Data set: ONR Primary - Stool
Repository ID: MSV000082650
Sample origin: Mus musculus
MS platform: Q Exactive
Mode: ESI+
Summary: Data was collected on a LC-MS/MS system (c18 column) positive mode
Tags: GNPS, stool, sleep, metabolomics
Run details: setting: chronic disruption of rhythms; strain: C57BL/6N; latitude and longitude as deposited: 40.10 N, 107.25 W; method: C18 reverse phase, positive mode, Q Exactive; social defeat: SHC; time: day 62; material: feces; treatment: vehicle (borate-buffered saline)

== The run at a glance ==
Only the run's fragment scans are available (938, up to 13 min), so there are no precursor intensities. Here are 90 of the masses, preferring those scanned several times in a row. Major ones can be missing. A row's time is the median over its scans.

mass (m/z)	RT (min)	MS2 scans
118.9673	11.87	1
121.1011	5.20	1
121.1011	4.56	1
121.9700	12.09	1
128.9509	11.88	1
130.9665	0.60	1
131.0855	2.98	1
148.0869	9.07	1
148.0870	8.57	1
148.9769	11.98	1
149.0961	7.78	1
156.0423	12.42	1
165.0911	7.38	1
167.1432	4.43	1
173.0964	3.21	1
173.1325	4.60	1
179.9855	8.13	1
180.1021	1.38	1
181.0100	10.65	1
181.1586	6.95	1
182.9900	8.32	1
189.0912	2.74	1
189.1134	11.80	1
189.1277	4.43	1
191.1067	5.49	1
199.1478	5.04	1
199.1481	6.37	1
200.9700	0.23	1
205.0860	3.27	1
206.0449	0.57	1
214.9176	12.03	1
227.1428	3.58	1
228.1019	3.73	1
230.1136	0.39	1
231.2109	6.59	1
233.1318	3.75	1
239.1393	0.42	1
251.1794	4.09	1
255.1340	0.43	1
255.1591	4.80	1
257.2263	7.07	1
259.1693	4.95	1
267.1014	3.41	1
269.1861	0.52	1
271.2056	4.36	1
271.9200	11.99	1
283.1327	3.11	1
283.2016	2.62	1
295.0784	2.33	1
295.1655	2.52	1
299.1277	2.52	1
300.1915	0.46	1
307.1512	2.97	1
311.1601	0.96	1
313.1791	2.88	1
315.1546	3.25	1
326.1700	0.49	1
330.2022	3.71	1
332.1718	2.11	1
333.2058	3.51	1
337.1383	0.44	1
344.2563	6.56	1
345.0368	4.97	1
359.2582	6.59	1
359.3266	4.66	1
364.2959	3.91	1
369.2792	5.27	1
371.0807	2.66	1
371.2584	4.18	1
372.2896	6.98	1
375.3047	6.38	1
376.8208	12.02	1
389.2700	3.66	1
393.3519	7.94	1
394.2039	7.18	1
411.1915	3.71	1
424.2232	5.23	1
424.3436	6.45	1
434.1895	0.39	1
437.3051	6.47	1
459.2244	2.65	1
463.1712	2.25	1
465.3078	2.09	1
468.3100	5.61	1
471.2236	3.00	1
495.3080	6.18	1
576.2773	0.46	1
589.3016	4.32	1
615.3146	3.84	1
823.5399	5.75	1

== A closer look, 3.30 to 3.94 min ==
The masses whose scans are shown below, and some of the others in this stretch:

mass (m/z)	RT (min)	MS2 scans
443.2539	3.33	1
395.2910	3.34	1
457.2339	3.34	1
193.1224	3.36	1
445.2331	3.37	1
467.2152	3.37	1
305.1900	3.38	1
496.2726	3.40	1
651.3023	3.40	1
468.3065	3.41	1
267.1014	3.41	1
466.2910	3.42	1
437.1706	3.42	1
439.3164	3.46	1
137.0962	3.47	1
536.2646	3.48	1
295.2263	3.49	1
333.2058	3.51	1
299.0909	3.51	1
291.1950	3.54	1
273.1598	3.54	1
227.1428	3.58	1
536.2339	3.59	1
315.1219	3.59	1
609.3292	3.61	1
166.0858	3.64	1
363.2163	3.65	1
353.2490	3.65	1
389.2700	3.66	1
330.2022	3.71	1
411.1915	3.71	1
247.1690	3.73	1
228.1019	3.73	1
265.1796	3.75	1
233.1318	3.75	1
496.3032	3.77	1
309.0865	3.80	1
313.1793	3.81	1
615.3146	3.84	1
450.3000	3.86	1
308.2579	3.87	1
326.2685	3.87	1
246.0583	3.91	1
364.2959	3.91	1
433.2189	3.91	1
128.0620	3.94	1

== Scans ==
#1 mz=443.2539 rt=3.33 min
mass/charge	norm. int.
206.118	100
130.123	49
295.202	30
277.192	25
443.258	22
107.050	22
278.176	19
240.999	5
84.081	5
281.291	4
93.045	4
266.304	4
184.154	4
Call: Ion C25H35N2O5+, likely [M+H]+ of C25H34N2O5; structure open.
Peaks: 84.081 = C5H10N+; 93.045 = C5H5N2+; 107.050 = C7H7O+; 130.123 = C7H16NO+; 206.118 = C12H16NO2+; 277.192 = C16H25N2O2+; 278.176 = C16H24NO3+; 295.202 = C16H27N2O3+; 443.258 = C25H35N2O5+ precursor
Chance of each structure for C25H34N2O5 [M+H]+: O=C(CCc1ccc(O)cc1)NCCCN(CCCCO)C(=O)CCc1ccc(O)cc1 (in silico) 18%; other 82%

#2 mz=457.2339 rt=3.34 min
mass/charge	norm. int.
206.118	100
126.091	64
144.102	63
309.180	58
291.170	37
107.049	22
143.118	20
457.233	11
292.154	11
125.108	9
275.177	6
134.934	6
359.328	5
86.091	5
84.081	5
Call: Ion formula probably C25H33N2O6+.
Peaks: 84.081 = C5H10N+; 107.049 = C7H7O+; 125.108 = C7H13N2+; 126.091 = C7H12NO+; 143.118 = C7H15N2O+; 144.102 = C7H14NO2+; 206.118 = C12H16NO2+; 275.177 = C16H23N2O2+; 291.170 = C16H23N2O3+; 292.154 = C16H22NO4+; 309.180 = C16H25N2O4+; 457.233 = C25H33N2O6+ precursor
Chance of each structure for C25H32N2O6 [M+H]+: O=C(O)CCCN(CCCNC(=O)CCc1ccc(O)cc1)C(=O)CCc1ccc(O)cc1 (in silico) 12%; other 88%

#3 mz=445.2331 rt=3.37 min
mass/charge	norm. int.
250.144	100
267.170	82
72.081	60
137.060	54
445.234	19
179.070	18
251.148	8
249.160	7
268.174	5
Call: [M+H]+ of C24H32N2O6; best candidate, uncertain: JBIR-94, COc1cc(CCC(=O)NCCCCNC(=O)CCc2ccc(O)c(OC)c2)ccc1O.
Peaks: 72.081 = C4H10N+; 137.060 = C8H9O2+; 179.070 = C10H11O3+; 249.160 = C14H21N2O2+; 250.144 = C14H20NO3+; 267.170 = C14H23N2O3+; 445.234 = C24H33N2O6+ precursor
Chance of each structure for C24H32N2O6 [M+H]+: JBIR-94, COc1cc(CCC(=O)NCCCCNC(=O)CCc2ccc(O)c(OC)c2)ccc1O 70%; other 30%

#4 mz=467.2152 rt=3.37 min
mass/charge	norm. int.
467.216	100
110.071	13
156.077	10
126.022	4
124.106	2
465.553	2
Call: Comes out with scan 3, and together they fit one molecule, C24H32N2O6, as [M+H]+ there and [M+Na]+ here. So this ion is probably C24H32N2NaO6+.

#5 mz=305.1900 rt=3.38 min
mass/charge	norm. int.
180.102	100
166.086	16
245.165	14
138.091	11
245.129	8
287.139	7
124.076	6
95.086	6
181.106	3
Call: Fragments with one fitting formula: 95.086 C7H11+.

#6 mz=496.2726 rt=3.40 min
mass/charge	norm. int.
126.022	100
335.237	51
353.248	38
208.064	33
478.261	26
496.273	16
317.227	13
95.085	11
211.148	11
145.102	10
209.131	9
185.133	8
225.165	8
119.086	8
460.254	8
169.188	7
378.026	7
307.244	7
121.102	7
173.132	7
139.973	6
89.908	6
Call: Likely CC(CCC(=O)NCCS(=O)(=O)O)C1CCC2C3C(O)CC4CC(=O)CCC4(C)C3CC(O)C12C or a close isomer (C26H43NO7S, [M+H-H2O]+).
Peaks: 95.085 = C7H11+; 119.086 = C9H11+; 121.102 = C9H13+; 126.022 = C2H8NO3S+; 145.102 = C11H13+; 173.132 = C13H17+; 185.133 = C14H17+; 208.064 = C7H14NO4S+; 211.148 = C16H19+; 307.244 = C23H31+; 317.227 = C24H29+; 335.237 = C24H31O+; 353.248 = C24H33O2+; 460.254 = C26H38NO4S+ loss of 2 H2O; 478.261 = C26H40NO5S+ loss of H2O; 496.273 = C26H42NO6S+ precursor
Chance of each structure: CC(CCC(=O)NCCS(=O)(=O)O)C1CCC2C3C(O)CC4CC(=O)CCC4(C)C3CC(O)C12C as [M+H-H2O]+ 19%; CC(CCC(=O)NCCS(=O)(=O)O)C1CCC2C3CCC4CC(=O)CCC4(C)C3=CC(O)C12C as [M+H]+ (in silico) 11%; other 70%

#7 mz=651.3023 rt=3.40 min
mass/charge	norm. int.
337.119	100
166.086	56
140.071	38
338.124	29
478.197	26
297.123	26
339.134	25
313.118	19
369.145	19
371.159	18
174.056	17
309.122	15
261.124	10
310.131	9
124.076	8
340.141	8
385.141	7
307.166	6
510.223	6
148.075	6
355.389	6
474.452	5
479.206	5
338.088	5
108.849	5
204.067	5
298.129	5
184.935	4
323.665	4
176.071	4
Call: Ion C34H43N4O9+, likely [M+H]+ of C34H42N4O9; structure open.
Peaks: 124.076 = C7H10NO+; 140.071 = C7H10NO2+; 148.075 = C9H10NO+; 166.086 = C9H12NO2+; 174.056 = C10H8NO2+; 176.071 = C10H10NO2+; 261.124 = C14H17N2O3+; 297.123 = C17H17N2O3+; 298.129 = C14H20NO6+; 307.166 = C16H23N2O4+; 309.122 = C15H19NO6+•; 313.118 = C17H17N2O4+; 337.119 = C19H17N2O4+; 338.088 = C15H16NO8+; 339.134 = C19H19N2O4+; 340.141 = C16H22NO7+; 369.145 = C20H21N2O5+; 371.159 = C20H23N2O5+; 385.141 = C20H21N2O6+; 478.197 = C26H28N3O6+; 510.223 = C27H32N3O7+

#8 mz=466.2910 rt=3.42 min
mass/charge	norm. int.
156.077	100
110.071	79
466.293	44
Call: Ion formula probably C24H40N3O6+.
Peaks: 110.071 = C5H8N3+; 156.077 = C6H10N3O2+; 466.293 = C24H40N3O6+ precursor

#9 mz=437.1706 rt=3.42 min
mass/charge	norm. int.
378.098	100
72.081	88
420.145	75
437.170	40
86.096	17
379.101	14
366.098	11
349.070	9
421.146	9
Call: Ion formula probably C24H25N2O6+.
Peaks: 72.081 = C4H10N+; 86.096 = C5H12N+; 349.070 = C20H13O6+ loss of C4H12N2; 366.098 = C20H16NO6+ loss of C4H9N; 378.098 = C21H16NO6+ loss of C3H9N; 420.145 = C24H22NO6+ loss of NH3; 437.170 = C24H25N2O6+ precursor

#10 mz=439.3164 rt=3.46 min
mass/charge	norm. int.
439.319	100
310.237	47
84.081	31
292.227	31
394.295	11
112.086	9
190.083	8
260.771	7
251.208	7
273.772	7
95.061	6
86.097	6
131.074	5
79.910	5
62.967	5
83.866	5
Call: Precursor loses CH3NO to 394.295. Ranked ion formulas (unconfirmed): C24H43N2O5+, score 0.75. If C24H43N2O5+: fragments: 394.295 C23H40NO4+, 310.237 C18H32NO3+, 292.227 C18H30NO2+, 95.061 C5H7N2+, 86.097 C5H12N+, 84.081 C5H10N+.

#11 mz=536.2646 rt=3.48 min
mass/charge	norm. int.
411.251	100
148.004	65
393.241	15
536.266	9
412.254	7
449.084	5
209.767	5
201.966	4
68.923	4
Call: Likely CC(CCC(=O)NCCS(=O)(=O)O)C1CCC2C3C(O)CC4CC(=O)CCC4(C)C3CC(O)C12C or a close isomer (C26H43NO7S, [M+Na]+). Class: Steroids and steroid derivatives.
Peaks: 411.251 = C24H36NaO4+; 536.266 = C26H43NNaO7S+ precursor
Chance of each structure for C26H43NO7S [M+Na]+: CC(CCC(=O)NCCS(=O)(=O)O)C1CCC2C3C(O)CC4CC(=O)CCC4(C)C3CC(O)C12C 29%; other 71%

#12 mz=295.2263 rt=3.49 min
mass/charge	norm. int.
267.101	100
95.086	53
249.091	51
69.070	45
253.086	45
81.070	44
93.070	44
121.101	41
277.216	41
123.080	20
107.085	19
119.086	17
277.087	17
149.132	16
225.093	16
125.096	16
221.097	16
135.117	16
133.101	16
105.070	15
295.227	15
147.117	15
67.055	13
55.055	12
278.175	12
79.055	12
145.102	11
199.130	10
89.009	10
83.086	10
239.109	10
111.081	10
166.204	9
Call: Composition C18H31O3+; not identified further.
Peaks: 55.055 = C4H7+; 67.055 = C5H7+; 69.070 = C5H9+; 79.055 = C6H7+; 81.070 = C6H9+; 83.086 = C6H11+; 93.070 = C7H9+; 95.086 = C7H11+; 105.070 = C8H9+; 107.085 = C8H11+; 111.081 = C7H11O+; 119.086 = C9H11+; 121.101 = C9H13+; 123.080 = C8H11O+; 125.096 = C8H13O+; 133.101 = C10H13+; 135.117 = C10H15+; 145.102 = C11H13+; 147.117 = C11H15+; 149.132 = C11H17+; 277.216 = C18H29O2+ loss of H2O; 295.227 = C18H31O3+ precursor

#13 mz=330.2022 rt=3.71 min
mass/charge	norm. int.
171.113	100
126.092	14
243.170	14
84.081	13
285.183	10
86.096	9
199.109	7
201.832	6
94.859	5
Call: Composition C15H28N3O5+; not identified further.
Peaks: 84.081 = C5H10N+; 86.096 = C5H12N+; 126.092 = C7H12NO+; 171.113 = C8H15N2O2+; 243.170 = C12H23N2O3+ loss of C3H5NO2

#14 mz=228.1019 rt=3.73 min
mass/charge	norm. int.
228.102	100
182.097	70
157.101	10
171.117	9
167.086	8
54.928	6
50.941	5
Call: Ion C14H14NO2+, likely [M+H]+ of C14H13NO2; structure open.
Peaks: 157.101 = C12H13+ loss of C2HNO2; 167.086 = C13H11+ loss of CH3NO2; 182.097 = C13H12N+ loss of CH2O2; 228.102 = C14H14NO2+ precursor

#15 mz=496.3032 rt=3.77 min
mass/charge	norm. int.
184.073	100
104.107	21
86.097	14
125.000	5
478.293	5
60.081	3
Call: [M+H]+ of PC 15:0, C23H46NO8P.
Peaks: 86.097 = C5H12N+; 104.107 = C5H14NO+; 125.000 = C2H6O4P+; 184.073 = C5H15NO4P+; 478.293 = C23H45NO7P+ loss of H2O

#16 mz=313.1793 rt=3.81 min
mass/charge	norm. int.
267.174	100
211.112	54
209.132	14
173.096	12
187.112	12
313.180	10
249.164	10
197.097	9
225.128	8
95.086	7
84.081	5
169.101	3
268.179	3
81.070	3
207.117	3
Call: Composition C20H25O3+; not identified further.
Peaks: 95.086 = C7H11+; 173.096 = C12H13O+; 187.112 = C13H15O+; 197.097 = C14H13O+; 209.132 = C16H17+; 211.112 = C15H15O+; 225.128 = C16H17O+ loss of C4H8O2; 249.164 = C19H21+ loss of CH2O2 + H2O; 267.174 = C19H23O+ loss of CH2O2; 313.180 = C20H25O3+ precursor

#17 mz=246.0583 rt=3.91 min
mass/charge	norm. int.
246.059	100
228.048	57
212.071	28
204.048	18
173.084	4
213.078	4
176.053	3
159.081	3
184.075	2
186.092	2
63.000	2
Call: Ion C13H12NO2S+, likely [M+H]+ of C13H11NO2S; structure open.
Peaks: 159.081 = C11H11O+ loss of C2HNOS; 176.053 = C10H10NS+ loss of C3H2O2; 204.048 = C11H10NOS+ loss of C2H2O; 212.071 = C13H10NO2+ loss of H2S; 228.048 = C13H10NOS+ loss of H2O; 246.059 = C13H12NO2S+ precursor

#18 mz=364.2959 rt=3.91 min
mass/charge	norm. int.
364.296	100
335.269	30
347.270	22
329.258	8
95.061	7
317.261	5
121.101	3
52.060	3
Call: Composition C21H38N3O2+; not identified further.
Peaks: 95.061 = C5H7N2+; 121.101 = C9H13+; 329.258 = C21H33N2O+ loss of H2O + NH3; 335.269 = C20H35N2O2+ loss of CH3N; 347.270 = C21H35N2O2+ loss of NH3; 364.296 = C21H38N3O2+ precursor

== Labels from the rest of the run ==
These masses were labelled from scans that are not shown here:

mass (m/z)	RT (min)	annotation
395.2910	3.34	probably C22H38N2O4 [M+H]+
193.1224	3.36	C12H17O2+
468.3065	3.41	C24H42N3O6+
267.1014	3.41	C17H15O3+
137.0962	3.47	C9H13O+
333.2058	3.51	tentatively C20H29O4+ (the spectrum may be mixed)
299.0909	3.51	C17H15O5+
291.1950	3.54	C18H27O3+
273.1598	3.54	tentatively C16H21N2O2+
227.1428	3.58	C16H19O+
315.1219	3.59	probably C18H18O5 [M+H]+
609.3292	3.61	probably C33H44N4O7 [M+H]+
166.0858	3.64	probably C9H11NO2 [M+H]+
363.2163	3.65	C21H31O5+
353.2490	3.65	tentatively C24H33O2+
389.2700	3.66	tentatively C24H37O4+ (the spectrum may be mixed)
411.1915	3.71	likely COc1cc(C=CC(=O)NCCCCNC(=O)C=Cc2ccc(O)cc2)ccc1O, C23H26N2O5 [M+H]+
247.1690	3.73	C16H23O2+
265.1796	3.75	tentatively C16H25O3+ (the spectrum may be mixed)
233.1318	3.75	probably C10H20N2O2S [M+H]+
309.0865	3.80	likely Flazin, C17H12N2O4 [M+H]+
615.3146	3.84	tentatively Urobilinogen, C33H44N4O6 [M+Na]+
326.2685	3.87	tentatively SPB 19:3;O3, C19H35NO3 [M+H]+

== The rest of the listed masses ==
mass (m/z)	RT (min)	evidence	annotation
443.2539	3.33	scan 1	probably C25H34N2O5 [M+H]+
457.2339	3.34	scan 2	tentatively C25H33N2O6+
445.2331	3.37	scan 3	tentatively JBIR-94, C24H32N2O6 [M+H]+
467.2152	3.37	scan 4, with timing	probably [M+Na]+ of the molecule that gives 445.2331 (tentatively JBIR-94)
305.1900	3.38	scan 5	unassigned
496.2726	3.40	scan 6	likely CC(CCC(=O)NCCS(=O)(=O)O)C1CCC2C3C(O)CC4CC(=O)CCC4(C)C3CC(O)C12C or an isomer, C26H43NO7S [M+H-H2O]+
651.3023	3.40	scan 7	probably C34H42N4O9 [M+H]+
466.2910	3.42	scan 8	tentatively C24H40N3O6+
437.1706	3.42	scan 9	tentatively C24H25N2O6+
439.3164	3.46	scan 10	unassigned
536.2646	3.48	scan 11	likely CC(CCC(=O)NCCS(=O)(=O)O)C1CCC2C3C(O)CC4CC(=O)CCC4(C)C3CC(O)C12C or an isomer, C26H43NO7S [M+Na]+
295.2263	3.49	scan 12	C18H31O3+
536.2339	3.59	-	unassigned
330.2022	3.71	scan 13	C15H28N3O5+
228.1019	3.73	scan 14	probably C14H13NO2 [M+H]+
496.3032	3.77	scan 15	PC 15:0, C23H46NO8P [M+H]+
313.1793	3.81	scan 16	C20H25O3+
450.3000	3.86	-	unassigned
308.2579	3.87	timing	probably [M+H-H2O]+ of the molecule that gives 326.2685 (tentatively SPB 19:3;O3)
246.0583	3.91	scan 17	probably C13H11NO2S [M+H]+
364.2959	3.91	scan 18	C21H38N3O2+
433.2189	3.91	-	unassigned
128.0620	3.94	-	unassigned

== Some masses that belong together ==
- At 3.37 min, 2 masses probably come from one molecule, tentatively JBIR-94 (C24H32N2O6): 445.2331 [M+H]+ and 467.2152 [M+Na]+.
- At 3.87 min, 2 masses probably come from one molecule, tentatively SPB 19:3;O3 (C19H35NO3): 326.2685 [M+H]+ and 308.2579 [M+H-H2O]+.